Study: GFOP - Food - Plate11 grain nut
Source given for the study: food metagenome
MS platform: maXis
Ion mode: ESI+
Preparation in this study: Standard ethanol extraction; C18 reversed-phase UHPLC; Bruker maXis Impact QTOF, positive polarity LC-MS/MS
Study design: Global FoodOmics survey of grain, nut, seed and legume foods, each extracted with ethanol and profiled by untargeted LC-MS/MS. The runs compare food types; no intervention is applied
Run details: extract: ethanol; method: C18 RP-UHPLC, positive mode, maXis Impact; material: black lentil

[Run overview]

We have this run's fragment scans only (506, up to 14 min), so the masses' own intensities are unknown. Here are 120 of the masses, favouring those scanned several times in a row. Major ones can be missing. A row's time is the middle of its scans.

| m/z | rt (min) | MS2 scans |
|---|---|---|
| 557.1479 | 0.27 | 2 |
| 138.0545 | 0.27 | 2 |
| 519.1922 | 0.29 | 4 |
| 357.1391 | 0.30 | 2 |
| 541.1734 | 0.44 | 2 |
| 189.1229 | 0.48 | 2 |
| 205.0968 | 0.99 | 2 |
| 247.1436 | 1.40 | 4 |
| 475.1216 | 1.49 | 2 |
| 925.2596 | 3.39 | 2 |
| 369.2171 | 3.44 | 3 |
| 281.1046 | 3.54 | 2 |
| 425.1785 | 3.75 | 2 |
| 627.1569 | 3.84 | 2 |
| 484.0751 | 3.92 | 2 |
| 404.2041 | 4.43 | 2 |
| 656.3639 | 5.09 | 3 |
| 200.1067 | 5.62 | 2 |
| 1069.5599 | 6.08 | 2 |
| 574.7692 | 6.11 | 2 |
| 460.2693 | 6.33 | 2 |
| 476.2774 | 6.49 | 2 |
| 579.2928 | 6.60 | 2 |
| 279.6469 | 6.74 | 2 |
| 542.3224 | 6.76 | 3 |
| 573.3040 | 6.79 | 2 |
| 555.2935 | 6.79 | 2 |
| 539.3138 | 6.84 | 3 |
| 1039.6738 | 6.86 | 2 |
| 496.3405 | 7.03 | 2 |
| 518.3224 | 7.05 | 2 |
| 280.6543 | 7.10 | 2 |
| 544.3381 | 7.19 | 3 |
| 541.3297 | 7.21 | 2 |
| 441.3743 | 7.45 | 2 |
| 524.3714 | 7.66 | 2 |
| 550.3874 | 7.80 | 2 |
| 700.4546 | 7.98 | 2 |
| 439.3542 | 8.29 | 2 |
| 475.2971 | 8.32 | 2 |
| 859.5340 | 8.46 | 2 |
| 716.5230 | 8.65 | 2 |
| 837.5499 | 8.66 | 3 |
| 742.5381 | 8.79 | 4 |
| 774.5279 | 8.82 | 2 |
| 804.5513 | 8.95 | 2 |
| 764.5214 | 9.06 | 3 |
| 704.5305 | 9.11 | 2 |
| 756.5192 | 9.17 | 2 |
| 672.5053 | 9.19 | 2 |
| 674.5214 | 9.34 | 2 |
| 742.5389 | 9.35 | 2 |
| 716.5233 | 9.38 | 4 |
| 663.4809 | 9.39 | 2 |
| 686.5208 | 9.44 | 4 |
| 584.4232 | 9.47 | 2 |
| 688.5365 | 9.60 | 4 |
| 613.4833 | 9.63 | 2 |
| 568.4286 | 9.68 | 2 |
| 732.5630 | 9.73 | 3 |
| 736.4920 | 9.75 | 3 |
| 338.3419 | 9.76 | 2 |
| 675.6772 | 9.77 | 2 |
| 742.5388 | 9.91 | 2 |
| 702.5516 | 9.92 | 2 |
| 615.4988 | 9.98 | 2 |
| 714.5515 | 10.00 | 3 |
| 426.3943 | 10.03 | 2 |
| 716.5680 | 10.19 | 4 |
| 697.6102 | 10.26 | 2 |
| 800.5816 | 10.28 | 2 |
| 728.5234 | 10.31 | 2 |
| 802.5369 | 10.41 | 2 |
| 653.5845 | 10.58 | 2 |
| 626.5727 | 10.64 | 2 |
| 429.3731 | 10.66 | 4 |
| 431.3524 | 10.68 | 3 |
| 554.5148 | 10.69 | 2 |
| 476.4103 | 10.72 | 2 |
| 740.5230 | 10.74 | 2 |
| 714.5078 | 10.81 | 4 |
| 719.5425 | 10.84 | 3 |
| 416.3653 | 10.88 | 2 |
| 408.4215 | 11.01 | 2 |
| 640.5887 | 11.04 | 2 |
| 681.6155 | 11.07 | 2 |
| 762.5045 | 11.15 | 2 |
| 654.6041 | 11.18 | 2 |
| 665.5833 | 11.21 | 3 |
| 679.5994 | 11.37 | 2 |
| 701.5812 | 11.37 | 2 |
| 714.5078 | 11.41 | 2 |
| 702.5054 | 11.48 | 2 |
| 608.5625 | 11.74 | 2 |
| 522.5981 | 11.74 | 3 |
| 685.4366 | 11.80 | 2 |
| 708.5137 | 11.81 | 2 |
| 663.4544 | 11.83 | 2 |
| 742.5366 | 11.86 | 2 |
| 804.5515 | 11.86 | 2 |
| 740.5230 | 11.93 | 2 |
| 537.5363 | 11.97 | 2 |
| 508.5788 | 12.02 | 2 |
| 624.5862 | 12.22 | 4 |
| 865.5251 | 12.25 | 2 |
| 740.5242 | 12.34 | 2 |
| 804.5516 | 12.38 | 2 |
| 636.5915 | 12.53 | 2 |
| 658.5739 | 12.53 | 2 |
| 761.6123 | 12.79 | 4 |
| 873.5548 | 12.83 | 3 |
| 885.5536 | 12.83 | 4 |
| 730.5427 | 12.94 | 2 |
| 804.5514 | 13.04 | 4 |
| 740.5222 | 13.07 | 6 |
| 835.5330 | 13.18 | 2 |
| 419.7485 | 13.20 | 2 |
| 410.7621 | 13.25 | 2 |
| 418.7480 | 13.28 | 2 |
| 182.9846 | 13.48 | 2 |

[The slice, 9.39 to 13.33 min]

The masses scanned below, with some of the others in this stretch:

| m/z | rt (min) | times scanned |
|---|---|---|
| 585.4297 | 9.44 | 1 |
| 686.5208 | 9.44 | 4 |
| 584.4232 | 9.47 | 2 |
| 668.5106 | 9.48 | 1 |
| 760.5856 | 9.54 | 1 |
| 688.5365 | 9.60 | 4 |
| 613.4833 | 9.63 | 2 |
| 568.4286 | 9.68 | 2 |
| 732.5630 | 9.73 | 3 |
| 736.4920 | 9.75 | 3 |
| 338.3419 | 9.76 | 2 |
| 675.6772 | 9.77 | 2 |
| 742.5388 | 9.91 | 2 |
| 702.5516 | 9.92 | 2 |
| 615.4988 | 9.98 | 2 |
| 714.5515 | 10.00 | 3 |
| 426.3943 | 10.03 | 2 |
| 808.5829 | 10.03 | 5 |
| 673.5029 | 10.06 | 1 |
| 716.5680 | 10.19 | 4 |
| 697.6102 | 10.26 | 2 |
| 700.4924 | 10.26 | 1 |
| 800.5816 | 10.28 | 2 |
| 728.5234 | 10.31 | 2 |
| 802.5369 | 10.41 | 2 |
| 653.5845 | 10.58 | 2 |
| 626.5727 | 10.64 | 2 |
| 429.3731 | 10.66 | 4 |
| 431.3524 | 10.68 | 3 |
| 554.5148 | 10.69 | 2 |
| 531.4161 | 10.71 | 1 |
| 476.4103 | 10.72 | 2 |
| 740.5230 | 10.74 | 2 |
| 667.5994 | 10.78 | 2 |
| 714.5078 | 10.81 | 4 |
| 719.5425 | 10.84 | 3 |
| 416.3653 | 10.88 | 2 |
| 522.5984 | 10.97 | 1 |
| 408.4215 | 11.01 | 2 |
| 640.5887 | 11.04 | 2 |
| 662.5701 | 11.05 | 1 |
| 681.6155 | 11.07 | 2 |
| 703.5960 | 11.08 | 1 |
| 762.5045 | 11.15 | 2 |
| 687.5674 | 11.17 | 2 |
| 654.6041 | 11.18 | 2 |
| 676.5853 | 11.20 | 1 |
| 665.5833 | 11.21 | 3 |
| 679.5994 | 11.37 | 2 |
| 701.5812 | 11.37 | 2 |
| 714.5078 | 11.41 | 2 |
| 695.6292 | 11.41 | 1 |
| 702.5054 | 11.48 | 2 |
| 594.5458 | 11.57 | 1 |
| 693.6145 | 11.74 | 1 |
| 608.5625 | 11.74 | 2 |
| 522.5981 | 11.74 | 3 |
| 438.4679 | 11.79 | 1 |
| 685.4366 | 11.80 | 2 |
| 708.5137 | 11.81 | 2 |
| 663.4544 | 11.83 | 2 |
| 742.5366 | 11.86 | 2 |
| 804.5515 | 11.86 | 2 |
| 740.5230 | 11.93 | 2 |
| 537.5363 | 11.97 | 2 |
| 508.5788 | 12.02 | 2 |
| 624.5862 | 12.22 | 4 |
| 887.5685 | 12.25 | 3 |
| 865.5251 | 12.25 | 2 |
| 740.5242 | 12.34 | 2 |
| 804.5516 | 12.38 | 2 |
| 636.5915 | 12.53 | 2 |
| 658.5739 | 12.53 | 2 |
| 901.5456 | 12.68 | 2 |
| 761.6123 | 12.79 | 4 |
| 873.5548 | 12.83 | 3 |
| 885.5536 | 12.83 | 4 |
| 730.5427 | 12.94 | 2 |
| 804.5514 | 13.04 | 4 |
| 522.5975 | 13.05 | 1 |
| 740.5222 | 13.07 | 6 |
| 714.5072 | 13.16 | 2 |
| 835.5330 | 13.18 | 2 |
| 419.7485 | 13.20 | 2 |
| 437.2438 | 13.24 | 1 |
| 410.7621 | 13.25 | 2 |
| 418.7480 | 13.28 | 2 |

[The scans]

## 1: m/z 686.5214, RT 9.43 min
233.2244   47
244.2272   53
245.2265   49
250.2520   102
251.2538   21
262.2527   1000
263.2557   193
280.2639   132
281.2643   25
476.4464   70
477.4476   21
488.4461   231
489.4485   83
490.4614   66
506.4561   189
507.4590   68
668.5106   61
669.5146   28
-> Tentatively the lipid HexCer 32:2;O3 (C38H71NO9, [M+H]+). Confidence 0.62.
Peak assignments: 668.5106 C38H70NO8+ (loss of H2O); 506.4561 C32H60NO3+ (loss of C6H12O6); 490.4614 C32H60NO2+ (loss of C6H12O7); 488.4461 C32H58NO2+ (loss of C6H14O7); 476.4464 C31H58NO2+; 280.2639 C18H34NO+; 262.2527 C18H32N+; 250.2520 C17H32N+; 245.2265 C18H29+; 244.2272 C14H30NO2+

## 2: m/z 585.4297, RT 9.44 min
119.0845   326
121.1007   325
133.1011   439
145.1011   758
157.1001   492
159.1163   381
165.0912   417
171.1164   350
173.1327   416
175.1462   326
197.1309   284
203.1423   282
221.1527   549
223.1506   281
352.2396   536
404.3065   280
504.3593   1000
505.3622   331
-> Ion formula probably C40H57O3+. Confidence 0.55.
Chance of each structure for C40H56O3 [M+H]+: Antheraxanthin, CC(C=CC=C(C)C=CC1=C(C)CC(O)CC1(C)C)=CC=CC=C(C)C=CC=C(C)C=CC12OC1(C)CC(O)CC2(C)C: 0.14; capsanthin, CC(C=CC=C(C)C=CC(=O)C1(C)CC(O)CC1(C)C)=CC=CC=C(C)C=CC=C(C)C=CC1=C(C)CC(O)CC1(C)C: 0.08; Flavoxanthin, CC(C=CC=C(C)C=CC1C(C)=CC(O)CC1(C)C)=CC=CC=C(C)C=CC=C(C)C1C=C2C(C)(C)CC(O)CC2(C)O1: 0.04; something else: 0.74
Peak assignments: 504.3593 C34H48O3+•; 404.3065 C29H40O+•; 352.2396 C24H32O2+•; 221.1527 C14H21O2+; 203.1423 C14H19O+; 173.1327 C13H17+; 171.1164 C13H15+; 165.0912 C10H13O2+; 159.1163 C12H15+; 157.1001 C12H13+; 145.1011 C11H13+; 133.1011 C10H13+; 121.1007 C9H13+; 119.0845 C9H11+

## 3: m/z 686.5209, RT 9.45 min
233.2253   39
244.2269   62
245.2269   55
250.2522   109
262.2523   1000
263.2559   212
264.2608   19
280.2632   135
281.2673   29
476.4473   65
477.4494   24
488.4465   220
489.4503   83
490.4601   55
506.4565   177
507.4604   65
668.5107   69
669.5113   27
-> Tentatively the lipid HexCer 32:2;O3 (C38H71NO9, [M+H]+). Confidence 0.62.
Peak assignments: 668.5107 C38H70NO8+ (loss of H2O); 506.4565 C32H60NO3+ (loss of C6H12O6); 490.4601 C32H60NO2+ (loss of C6H12O7); 488.4465 C32H58NO2+ (loss of C6H14O7); 476.4473 C31H58NO2+; 280.2632 C18H34NO+; 262.2523 C18H32N+; 250.2522 C17H32N+; 245.2269 C18H29+; 244.2269 C14H30NO2+

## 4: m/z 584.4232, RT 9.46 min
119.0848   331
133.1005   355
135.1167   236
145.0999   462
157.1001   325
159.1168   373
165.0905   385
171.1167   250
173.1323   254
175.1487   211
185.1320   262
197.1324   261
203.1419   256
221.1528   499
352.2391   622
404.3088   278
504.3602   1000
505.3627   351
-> By mass alone: 173.1323 C13H17+, 171.1167 C13H15+, 159.1168 C12H15+, 157.1001 C12H13+, 135.1167 C10H15+, 133.1005 C10H13+, 119.0848 C9H11+.

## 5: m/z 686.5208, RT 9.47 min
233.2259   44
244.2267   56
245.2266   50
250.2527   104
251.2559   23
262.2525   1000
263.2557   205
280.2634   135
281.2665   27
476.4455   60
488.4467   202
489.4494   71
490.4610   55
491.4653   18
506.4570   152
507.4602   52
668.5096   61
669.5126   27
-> Tentatively the lipid HexCer 32:2;O3 (C38H71NO9, [M+H]+). Confidence 0.62.
Peak assignments: 668.5096 C38H70NO8+ (loss of H2O); 506.4570 C32H60NO3+ (loss of C6H12O6); 490.4610 C32H60NO2+ (loss of C6H12O7); 488.4467 C32H58NO2+ (loss of C6H14O7); 476.4455 C31H58NO2+; 280.2634 C18H34NO+; 262.2525 C18H32N+; 250.2527 C17H32N+; 245.2266 C18H29+; 244.2267 C14H30NO2+; 233.2259 C17H29+

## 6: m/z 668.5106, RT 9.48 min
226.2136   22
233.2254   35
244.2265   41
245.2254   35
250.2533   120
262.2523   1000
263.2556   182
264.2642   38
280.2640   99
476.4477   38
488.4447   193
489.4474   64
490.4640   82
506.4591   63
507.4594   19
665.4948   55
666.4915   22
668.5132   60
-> Elutes with scan 1, and the two masses fit one molecule, C38H71NO9, as [M+H]+ there and [M+H-H2O]+ here. Going by this scan only: Tentatively the lipid HexCer 32:3;O2 (C38H69NO8, [M+H]+). Confidence 0.62.
Peak assignments: 668.5132 precursor; 506.4591 C32H60NO3+ (loss of C6H10O5); 490.4640 C32H60NO2+ (loss of C6H10O6); 488.4447 C32H58NO2+ (loss of C6H12O6); 280.2640 C18H34NO+; 262.2523 C18H32N+; 250.2533 C17H32N+; 244.2265 C14H30NO2+

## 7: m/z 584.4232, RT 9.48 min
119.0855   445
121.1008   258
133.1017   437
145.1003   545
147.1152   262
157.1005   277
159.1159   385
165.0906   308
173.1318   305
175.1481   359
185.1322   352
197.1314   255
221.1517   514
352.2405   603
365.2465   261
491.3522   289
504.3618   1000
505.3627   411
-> By mass alone: 173.1318 C13H17+, 159.1159 C12H15+, 157.1005 C12H13+, 145.1003 C11H13+, 133.1017 C10H13+, 121.1008 C9H13+, 119.0855 C9H11+.

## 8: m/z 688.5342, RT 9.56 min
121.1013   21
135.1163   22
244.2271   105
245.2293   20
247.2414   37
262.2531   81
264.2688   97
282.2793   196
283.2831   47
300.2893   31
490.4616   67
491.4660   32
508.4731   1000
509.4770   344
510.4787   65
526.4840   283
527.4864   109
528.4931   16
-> Tentatively the lipid HexCer 32:1;O3 (C38H73NO9, [M+H]+). Confidence 0.55.
Peak assignments: 526.4840 C32H64NO4+ (loss of C6H10O5); 508.4731 C32H62NO3+ (loss of C6H12O6); 490.4616 C32H60NO2+ (loss of C6H14O7); 282.2793 C18H36NO+; 264.2688 C18H34N+; 262.2531 C18H32N+; 244.2271 C14H30NO2+

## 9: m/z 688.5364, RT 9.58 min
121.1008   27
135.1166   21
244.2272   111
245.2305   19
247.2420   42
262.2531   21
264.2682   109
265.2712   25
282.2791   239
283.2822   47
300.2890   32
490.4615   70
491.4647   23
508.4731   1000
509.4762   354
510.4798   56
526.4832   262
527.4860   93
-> Tentatively the lipid HexCer 32:1;O3 (C38H73NO9, [M+H]+). Confidence 0.55.
Peak assignments: 526.4832 C32H64NO4+ (loss of C6H10O5); 508.4731 C32H62NO3+ (loss of C6H12O6); 490.4615 C32H60NO2+ (loss of C6H14O7); 282.2791 C18H36NO+; 264.2682 C18H34N+; 247.2420 C18H31+; 244.2272 C14H30NO2+

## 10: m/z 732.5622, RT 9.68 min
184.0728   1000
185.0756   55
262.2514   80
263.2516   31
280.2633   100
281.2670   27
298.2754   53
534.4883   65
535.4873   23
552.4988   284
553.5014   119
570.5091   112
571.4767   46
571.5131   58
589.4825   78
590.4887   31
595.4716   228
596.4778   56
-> Neutral losses: C6H10O5 to 570.5091, C6H12O6 to 552.4988.

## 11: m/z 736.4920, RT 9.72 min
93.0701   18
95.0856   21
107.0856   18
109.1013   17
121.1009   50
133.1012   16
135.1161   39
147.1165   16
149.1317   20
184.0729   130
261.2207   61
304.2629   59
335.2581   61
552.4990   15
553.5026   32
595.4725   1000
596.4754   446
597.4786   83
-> Composition C41H71NO8P+; not identified further. Confidence 1.00. Likely class: Glycerophospholipids.
Peak assignments: 595.4725 C39H63O4+ (loss of C2H8NO4P); 335.2581 C21H35O3+; 304.2629 C20H34NO+; 261.2207 C18H29O+; 184.0729 C5H15NO4P+; 121.1009 C9H13+

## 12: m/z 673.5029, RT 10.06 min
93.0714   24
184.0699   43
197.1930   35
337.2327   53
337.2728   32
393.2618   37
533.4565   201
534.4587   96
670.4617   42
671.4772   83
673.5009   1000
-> Ion formula probably C39H70NaO7+.
Peak assignments: 673.5009 precursor; 337.2327 C18H34NaO4+

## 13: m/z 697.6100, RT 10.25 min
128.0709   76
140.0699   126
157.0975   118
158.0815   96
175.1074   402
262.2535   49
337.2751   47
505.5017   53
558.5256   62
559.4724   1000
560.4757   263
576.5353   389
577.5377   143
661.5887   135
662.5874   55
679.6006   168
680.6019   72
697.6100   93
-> Neutral losses: H2O to 679.6006, 2 H2O to 661.5887. By mass alone: 158.0815 C7H12NO3+, 128.0709 C6H10NO2+.

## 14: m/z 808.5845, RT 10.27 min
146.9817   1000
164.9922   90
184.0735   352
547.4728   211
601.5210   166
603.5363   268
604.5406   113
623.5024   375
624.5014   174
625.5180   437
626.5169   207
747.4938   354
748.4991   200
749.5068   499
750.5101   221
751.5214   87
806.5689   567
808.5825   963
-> Ion formula probably C44H84NNaO8P+. Confidence 0.52. Likely class: Glycerophospholipids.
Peak assignments: 808.5825 precursor; 751.5214 C41H77NaO8P+ (loss of C3H7N); 749.5068 C41H75NaO8P+ (loss of C3H9N); 547.4728 C35H63O4+; 164.9922 C2H7NaO5P+; 146.9817 C2H5NaO4P+

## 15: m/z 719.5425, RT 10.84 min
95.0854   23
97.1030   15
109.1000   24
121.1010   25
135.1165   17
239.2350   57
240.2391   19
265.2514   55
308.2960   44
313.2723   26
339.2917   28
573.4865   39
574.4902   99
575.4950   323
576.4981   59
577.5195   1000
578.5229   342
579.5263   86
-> Lipid PE 34:1 (C39H76NO8P, [M+H]+); chains and positions are not fixed. The selected precursor is its M+1 isotope peak. Confidence 0.93.

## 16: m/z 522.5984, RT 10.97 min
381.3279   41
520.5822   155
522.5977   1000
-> Ion formula probably C36H76N+.

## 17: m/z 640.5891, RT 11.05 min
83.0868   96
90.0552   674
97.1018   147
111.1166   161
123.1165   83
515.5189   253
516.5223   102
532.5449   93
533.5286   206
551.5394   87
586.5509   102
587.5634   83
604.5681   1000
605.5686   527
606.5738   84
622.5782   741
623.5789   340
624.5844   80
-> Tentatively the lipid FA 36:0;O2 amide of beta-alanine (C39H77NO5, [M+H]+). Confidence 0.51.
Peak assignments: 622.5782 C39H76NO4+ (loss of H2O); 604.5681 C39H74NO3+ (loss of 2 H2O); 551.5394 C36H71O3+ (loss of C3H7NO2); 533.5286 C36H69O2+ (loss of C3H9NO3); 532.5449 C36H70NO+ (loss of C3H8O4); 515.5189 C36H67O+; 123.1165 C9H15+; 111.1166 C8H15+; 97.1018 C7H13+; 90.0552 C3H8NO2+

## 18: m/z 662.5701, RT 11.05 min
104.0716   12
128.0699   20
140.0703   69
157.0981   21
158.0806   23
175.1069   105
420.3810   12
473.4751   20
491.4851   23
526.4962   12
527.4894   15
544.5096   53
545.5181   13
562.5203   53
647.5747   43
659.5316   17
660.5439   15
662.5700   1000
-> Appears at about the same time as scan 17, and the two masses fit one molecule, C39H77NO5, as [M+H]+ there and [M+Na]+ here. The ion is then C39H77NNaO5+.
Peak assignments: 662.5700 precursor; 562.5203 C36H68NO3+; 545.5181 C36H67NO2+•; 544.5096 C36H66NO2+; 158.0806 C7H12NO3+; 140.0703 C7H10NO2+; 128.0699 C6H10NO2+

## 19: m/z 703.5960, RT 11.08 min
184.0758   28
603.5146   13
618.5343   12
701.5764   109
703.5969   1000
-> Composition C41H80N2NaO5+; not identified further. This ion alone may not settle the call.

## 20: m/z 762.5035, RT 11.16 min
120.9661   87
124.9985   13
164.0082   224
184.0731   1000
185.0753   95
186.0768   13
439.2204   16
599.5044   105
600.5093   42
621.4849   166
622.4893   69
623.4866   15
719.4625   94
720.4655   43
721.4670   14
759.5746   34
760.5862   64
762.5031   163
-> Ion formula probably C41H74NNaO8P+. This ion alone may not settle the call. Confidence 0.66.
Peak assignments: 762.5031 precursor; 719.4625 C39H69NaO8P+ (loss of C2H5N); 599.5044 C39H67O4+ (loss of C2H7NNaO4P); 164.0082 C2H8NNaO4P+

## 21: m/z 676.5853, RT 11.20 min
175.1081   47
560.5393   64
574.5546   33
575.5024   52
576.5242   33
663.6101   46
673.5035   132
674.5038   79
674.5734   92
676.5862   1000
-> Composition C40H79NNaO5+; not identified further. This ion alone may not settle the call.

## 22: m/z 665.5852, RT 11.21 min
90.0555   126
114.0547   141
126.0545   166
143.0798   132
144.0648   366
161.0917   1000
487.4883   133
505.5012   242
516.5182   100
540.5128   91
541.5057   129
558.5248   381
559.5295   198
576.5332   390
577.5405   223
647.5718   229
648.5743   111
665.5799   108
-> Ion formula probably C40H77N2O5+. Confidence 0.69.
Peak assignments: 665.5799 precursor; 647.5718 C40H75N2O4+ (loss of H2O); 576.5332 C37H70NO3+ (loss of C3H7NO2); 559.5295 C34H71O5+ (loss of C6H6N2); 558.5248 C37H68NO2+ (loss of C3H9NO3); 540.5128 C37H66NO+; 487.4883 C34H63O+ (loss of C6H14N2O4); 161.0917 C6H13N2O3+; 144.0648 C6H10NO3+; 126.0545 C6H8NO2+; 114.0547 C5H8NO2+; 90.0555 C3H8NO2+

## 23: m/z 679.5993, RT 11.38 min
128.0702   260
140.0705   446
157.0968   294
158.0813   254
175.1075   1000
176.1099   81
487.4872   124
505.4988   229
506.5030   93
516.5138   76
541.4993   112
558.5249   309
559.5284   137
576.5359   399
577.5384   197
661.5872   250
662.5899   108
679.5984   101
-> Neutral losses: H2O to 661.5872. By mass alone: 158.0813 C7H12NO3+. Tentative formulas, best first: C41H79N2O5+, score 0.47.

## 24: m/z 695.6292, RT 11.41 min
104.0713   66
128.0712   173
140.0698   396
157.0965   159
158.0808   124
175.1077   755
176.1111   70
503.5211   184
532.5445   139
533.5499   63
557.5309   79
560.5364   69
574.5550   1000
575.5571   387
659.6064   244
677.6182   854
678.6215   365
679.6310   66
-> Likely formula C42H82N2O5 ([M+H]+, ion C42H83N2O5+). Confidence 0.83.
Peak assignments: 677.6182 C42H81N2O4+ (loss of H2O); 659.6064 C42H79N2O3+ (loss of 2 H2O); 574.5550 C38H72NO2+ (loss of C4H11NO3); 560.5364 C37H70NO2+ (loss of C5H13NO3); 532.5445 C36H70NO+ (loss of C6H13NO4); 503.5211 C35H67O+ (loss of C7H16N2O4); 175.1077 C7H15N2O3+; 158.0808 C7H12NO3+; 157.0965 C7H13N2O2+; 140.0698 C7H10NO2+; 128.0712 C6H10NO2+; 104.0713 C4H10NO2+

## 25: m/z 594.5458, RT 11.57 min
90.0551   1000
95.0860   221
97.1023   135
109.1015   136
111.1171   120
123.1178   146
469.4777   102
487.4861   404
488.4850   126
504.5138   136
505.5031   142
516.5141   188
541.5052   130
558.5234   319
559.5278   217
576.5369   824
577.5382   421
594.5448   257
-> Tentatively the lipid FA 34:1;O amide of beta-alanine (C37H71NO4, [M+H]+). Confidence 0.50.
Peak assignments: 594.5448 precursor; 576.5369 C37H70NO3+ (loss of H2O); 559.5278 C37H69NO2+•; 558.5234 C37H68NO2+ (loss of 2 H2O); 516.5141 C35H66NO+ (loss of C2H6O3); 504.5138 C34H66NO+ (loss of C3H6O3); 488.4850 C33H62NO+ (loss of C4H10O3); 487.4861 C34H63O+ (loss of C3H9NO3); 469.4777 C34H61+; 111.1171 C8H15+; 109.1015 C8H13+; 95.0860 C7H11+; 90.0551 C3H8NO2+

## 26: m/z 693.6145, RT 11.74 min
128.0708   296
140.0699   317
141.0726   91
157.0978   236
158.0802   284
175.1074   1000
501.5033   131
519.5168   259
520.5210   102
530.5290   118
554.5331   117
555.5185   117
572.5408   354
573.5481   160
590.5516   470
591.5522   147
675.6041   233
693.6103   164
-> Likely formula C42H80N2O5 ([M+H]+, ion C42H81N2O5+). Confidence 0.77.
Peak assignments: 693.6103 precursor; 675.6041 C42H79N2O4+ (loss of H2O); 590.5516 C38H72NO3+ (loss of C4H9NO2); 572.5408 C38H70NO2+ (loss of C4H11NO3); 530.5290 C36H68NO+ (loss of C6H13NO4); 501.5033 C35H65O+ (loss of C7H16N2O4); 175.1074 C7H15N2O3+; 158.0802 C7H12NO3+; 157.0978 C7H13N2O2+; 140.0699 C7H10NO2+; 128.0708 C6H10NO2+

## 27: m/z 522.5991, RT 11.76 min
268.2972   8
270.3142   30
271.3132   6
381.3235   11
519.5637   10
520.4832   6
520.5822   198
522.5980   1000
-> Likely formula C36H75N ([M+H]+, ion C36H76N+).

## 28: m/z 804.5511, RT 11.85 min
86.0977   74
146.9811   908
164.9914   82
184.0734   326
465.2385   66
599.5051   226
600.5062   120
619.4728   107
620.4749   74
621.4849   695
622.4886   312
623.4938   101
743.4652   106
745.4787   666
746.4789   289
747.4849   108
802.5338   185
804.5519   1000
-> Likely formula C44H80NO8P ([M+Na]+, ion C44H80NNaO8P+). Confidence 0.81. Likely class: Glycerophospholipids.
Peak assignments: 804.5519 precursor; 745.4787 C41H71NaO8P+ (loss of C3H9N); 620.4749 C35H68NNaO4P+ (loss of C9H12O4); 600.5062 C33H72NNaO4P+; 164.9914 C2H7NaO5P+; 146.9811 C2H5NaO4P+

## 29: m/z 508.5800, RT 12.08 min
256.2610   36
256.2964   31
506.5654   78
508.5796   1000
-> Ion formula probably C35H74N+.

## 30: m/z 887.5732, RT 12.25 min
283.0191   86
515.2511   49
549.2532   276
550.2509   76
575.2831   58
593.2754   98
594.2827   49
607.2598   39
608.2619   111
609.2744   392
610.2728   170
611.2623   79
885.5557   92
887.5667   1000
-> Ion formula probably C55H75N4O6+. A better scan would help confirm this.

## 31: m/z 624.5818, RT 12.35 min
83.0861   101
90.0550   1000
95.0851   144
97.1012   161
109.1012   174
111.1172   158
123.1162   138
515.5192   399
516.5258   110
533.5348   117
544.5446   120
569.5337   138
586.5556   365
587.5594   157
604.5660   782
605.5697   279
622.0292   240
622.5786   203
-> By mass alone: 123.1162 C9H15+, 111.1172 C8H15+, 109.1012 C8H13+, 97.1012 C7H13+, 95.0851 C7H11+, 90.0550 C3H8NO2+, 83.0861 C6H11+.

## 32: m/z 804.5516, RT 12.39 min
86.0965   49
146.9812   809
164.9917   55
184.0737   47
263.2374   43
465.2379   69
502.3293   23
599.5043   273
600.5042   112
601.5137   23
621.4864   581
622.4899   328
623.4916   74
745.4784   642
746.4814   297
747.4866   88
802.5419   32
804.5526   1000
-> Likely formula C44H80NO8P ([M+Na]+, ion C44H80NNaO8P+). Confidence 0.81. Likely class: Glycerophospholipids.
Peak assignments: 804.5526 precursor; 745.4784 C41H71NaO8P+ (loss of C3H9N); 622.4899 C35H70NNaO4P+ (loss of C9H10O4); 599.5043 C39H67O4+; 263.2374 C18H31O+; 164.9917 C2H7NaO5P+; 146.9812 C2H5NaO4P+; 86.0965 C5H12N+

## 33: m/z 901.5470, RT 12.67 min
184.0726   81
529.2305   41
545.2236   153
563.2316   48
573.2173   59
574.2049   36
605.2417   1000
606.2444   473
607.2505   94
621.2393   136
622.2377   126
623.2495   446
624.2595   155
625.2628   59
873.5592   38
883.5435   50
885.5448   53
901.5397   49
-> Tentatively C=Cc1c(C)c2cc3nc(c4c5[nH]c(cc6nc(cc1[nH]2)C(C=O)=C6CC)c(C)c5C(=O)C4(O)C(=O)OC)C(CCC(=O)OCC=C(C)CCCC(C)CCCC(C)CCCC(C)C)C3C or a related isomer (C55H72N4O7, [M+H]+). Confidence 0.51. Likely class: Tetrapyrroles and derivatives.
Peak assignments: 901.5397 precursor; 624.2595 C35H36N4O7+•; 623.2495 C35H35N4O7+; 622.2377 C35H34N4O7+•; 605.2417 C35H33N4O6+; 563.2316 C33H31N4O5+; 529.2305 C31H33N2O6+

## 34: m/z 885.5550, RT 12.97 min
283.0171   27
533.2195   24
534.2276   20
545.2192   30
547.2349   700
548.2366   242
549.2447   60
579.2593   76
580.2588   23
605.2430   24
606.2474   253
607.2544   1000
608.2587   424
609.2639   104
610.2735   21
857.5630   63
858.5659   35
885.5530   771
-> Likely formula C55H72N4O6 ([M+H]+, ion C55H73N4O6+). Confidence 0.90. Likely class: Tetrapyrroles and derivatives.
Peak assignments: 885.5530 precursor; 607.2544 C35H35N4O6+; 606.2474 C35H34N4O6+•; 579.2593 C34H35N4O5+; 547.2349 C33H31N4O4+

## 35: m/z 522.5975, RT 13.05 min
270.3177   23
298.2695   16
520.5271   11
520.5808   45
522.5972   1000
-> Composition C36H76N+; not identified further. A better scan would help confirm this.

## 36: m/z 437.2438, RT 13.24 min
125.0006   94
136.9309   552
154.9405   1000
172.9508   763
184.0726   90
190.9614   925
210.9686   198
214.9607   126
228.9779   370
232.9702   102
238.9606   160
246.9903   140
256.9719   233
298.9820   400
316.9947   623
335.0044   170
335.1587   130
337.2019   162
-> Unassigned.

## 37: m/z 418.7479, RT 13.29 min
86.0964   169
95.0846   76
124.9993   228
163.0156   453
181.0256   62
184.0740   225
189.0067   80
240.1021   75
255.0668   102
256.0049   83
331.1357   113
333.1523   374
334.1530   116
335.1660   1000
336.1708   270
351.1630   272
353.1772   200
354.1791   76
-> By mass alone: 95.0846 C7H11+, 86.0964 C5H12N+.

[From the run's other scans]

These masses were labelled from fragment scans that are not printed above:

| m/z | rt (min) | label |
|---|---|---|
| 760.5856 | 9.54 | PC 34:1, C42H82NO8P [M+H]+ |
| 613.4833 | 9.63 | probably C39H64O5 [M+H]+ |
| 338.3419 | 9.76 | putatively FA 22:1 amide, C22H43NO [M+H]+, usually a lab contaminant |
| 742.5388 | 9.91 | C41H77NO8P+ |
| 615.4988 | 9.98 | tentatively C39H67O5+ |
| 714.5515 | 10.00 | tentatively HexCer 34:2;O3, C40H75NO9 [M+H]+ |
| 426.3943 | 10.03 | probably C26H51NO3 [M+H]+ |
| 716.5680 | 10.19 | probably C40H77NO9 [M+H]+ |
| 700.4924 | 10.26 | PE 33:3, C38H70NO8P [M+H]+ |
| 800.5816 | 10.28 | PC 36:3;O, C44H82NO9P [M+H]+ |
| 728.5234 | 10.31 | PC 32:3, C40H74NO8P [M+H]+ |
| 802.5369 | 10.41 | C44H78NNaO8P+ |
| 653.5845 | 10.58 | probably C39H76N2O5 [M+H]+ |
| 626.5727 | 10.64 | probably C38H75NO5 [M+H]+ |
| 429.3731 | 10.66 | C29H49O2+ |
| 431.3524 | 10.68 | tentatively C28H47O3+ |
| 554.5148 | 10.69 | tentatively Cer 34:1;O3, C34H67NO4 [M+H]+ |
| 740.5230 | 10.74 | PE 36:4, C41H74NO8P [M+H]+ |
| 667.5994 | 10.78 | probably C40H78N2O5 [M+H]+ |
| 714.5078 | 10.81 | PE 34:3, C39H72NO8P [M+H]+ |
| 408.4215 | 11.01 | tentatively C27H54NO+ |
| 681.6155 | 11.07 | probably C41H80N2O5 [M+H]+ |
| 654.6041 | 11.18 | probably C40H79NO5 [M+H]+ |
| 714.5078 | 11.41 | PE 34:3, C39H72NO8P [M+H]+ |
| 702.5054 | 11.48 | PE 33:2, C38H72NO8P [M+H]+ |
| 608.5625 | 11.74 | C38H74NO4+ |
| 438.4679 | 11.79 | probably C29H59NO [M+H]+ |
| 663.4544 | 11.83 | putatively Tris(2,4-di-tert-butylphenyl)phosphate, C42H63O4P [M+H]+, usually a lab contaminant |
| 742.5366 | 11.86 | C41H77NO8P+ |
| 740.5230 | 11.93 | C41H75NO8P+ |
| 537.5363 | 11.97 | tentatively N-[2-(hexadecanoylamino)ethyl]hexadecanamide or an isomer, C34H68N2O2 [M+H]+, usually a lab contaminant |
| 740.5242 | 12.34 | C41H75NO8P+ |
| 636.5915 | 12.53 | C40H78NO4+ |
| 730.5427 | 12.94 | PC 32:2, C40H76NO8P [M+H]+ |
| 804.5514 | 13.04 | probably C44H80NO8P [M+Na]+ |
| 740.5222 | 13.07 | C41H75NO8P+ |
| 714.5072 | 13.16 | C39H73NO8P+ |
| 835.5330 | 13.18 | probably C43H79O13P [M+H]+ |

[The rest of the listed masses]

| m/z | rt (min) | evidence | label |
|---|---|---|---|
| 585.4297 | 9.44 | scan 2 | tentatively C40H57O3+ |
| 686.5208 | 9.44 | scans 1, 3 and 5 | tentatively HexCer 32:2;O3, C38H71NO9 [M+H]+ |
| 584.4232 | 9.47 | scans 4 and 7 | no label |
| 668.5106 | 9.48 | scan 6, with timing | tentatively HexCer 32:3;O2, C38H69NO8 [M+H]+, though it may just be [M+H-H2O]+ of the molecule that gives 686.5208 (tentatively HexCer 32:2;O3) |
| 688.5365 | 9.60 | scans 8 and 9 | tentatively HexCer 32:1;O3, C38H73NO9 [M+H]+ |
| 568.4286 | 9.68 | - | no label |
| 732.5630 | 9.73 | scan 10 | no label |
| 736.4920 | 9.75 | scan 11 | C41H71NO8P+ |
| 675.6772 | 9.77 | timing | probably [2M+H]+ of the molecule that gives 338.3419 (putatively FA 22:1 amide), usually a lab contaminant |
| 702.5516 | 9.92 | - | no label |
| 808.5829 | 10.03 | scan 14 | tentatively C44H84NNaO8P+ |
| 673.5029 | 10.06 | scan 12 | tentatively C39H70NaO7+ |
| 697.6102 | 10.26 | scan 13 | no label |
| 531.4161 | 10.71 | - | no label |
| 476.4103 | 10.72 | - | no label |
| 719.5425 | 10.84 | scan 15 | perhaps an isotope peak of C39H77NO8P+ |
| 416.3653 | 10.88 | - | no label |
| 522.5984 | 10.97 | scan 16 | tentatively C36H76N+ |
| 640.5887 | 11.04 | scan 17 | tentatively FA 36:0;O2 amide of beta-alanine, C39H77NO5 [M+H]+ |
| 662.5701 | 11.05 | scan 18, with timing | probably [M+Na]+ of the molecule that gives 640.5887 (tentatively FA 36:0;O2 amide of beta-alanine) |
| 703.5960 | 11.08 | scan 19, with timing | probably [M+Na]+ of the molecule that gives 681.6155 (C41H80N2O5) |
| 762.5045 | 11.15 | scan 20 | tentatively C41H74NNaO8P+ |
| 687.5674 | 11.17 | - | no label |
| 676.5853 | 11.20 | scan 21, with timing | probably [M+Na]+ of the molecule that gives 654.6041 (C40H79NO5) |
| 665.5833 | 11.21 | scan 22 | tentatively C40H77N2O5+ |
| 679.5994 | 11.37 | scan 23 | no label |
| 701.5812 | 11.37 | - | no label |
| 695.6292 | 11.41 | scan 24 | probably C42H82N2O5 [M+H]+ |
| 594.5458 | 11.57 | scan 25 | tentatively FA 34:1;O amide of beta-alanine, C37H71NO4 [M+H]+ |
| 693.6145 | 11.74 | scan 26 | probably C42H80N2O5 [M+H]+ |
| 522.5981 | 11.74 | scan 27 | probably C36H75N [M+H]+ |
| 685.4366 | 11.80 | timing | probably [M+Na]+ of the molecule that gives 663.4544 (putatively Tris(2,4-di-tert-butylphenyl)phosphate), usually a lab contaminant |
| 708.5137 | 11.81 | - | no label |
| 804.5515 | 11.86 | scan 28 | probably C44H80NO8P [M+Na]+ |
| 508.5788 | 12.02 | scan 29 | tentatively C35H74N+ |
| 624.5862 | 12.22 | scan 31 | no label |
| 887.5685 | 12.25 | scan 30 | tentatively C55H75N4O6+ |
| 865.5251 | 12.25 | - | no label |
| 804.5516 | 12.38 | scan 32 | probably C44H80NO8P [M+Na]+ |
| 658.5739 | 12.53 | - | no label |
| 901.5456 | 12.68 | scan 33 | tentatively C=Cc1c(C)c2cc3nc(c4c5[nH]c(cc6nc(cc1[nH]2)C(C=O)=C6CC)c(C)c5C(=O)C4(O)C(=O)OC)C(CCC(=O)OCC=C(C)CCCC(C)CCCC(C)CCCC(C)C)C3C or an isomer, C55H72N4O7 [M+H]+ |
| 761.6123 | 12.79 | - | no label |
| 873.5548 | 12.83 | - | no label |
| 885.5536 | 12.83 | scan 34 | probably C55H72N4O6 [M+H]+ |
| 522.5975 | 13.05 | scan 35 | probably C36H76N+ |
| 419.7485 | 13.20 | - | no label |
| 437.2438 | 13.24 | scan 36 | no label |
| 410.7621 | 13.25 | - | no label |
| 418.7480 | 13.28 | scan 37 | no label |

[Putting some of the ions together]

- At 9.76 min, 2 masses probably come from one molecule, putatively FA 22:1 amide (C22H43NO), usually a lab contaminant: 338.3419 [M+H]+ and 675.6772 [2M+H]+.
- At 11.04 min, 2 masses probably come from one molecule, tentatively FA 36:0;O2 amide of beta-alanine (C39H77NO5): 640.5887 [M+H]+ and 662.5701 [M+Na]+.
- At 11.07 min, 2 masses probably come from one molecule, C41H80N2O5: 681.6155 [M+H]+ and 703.5960 [M+Na]+.
- At 11.18 min, 2 masses probably come from one molecule, C40H79NO5: 654.6041 [M+H]+ and 676.5853 [M+Na]+.
- At 11.83 min, 2 masses probably come from one molecule, putatively Tris(2,4-di-tert-butylphenyl)phosphate (C42H63O4P), usually a lab contaminant: 663.4544 [M+H]+ and 685.4366 [M+Na]+.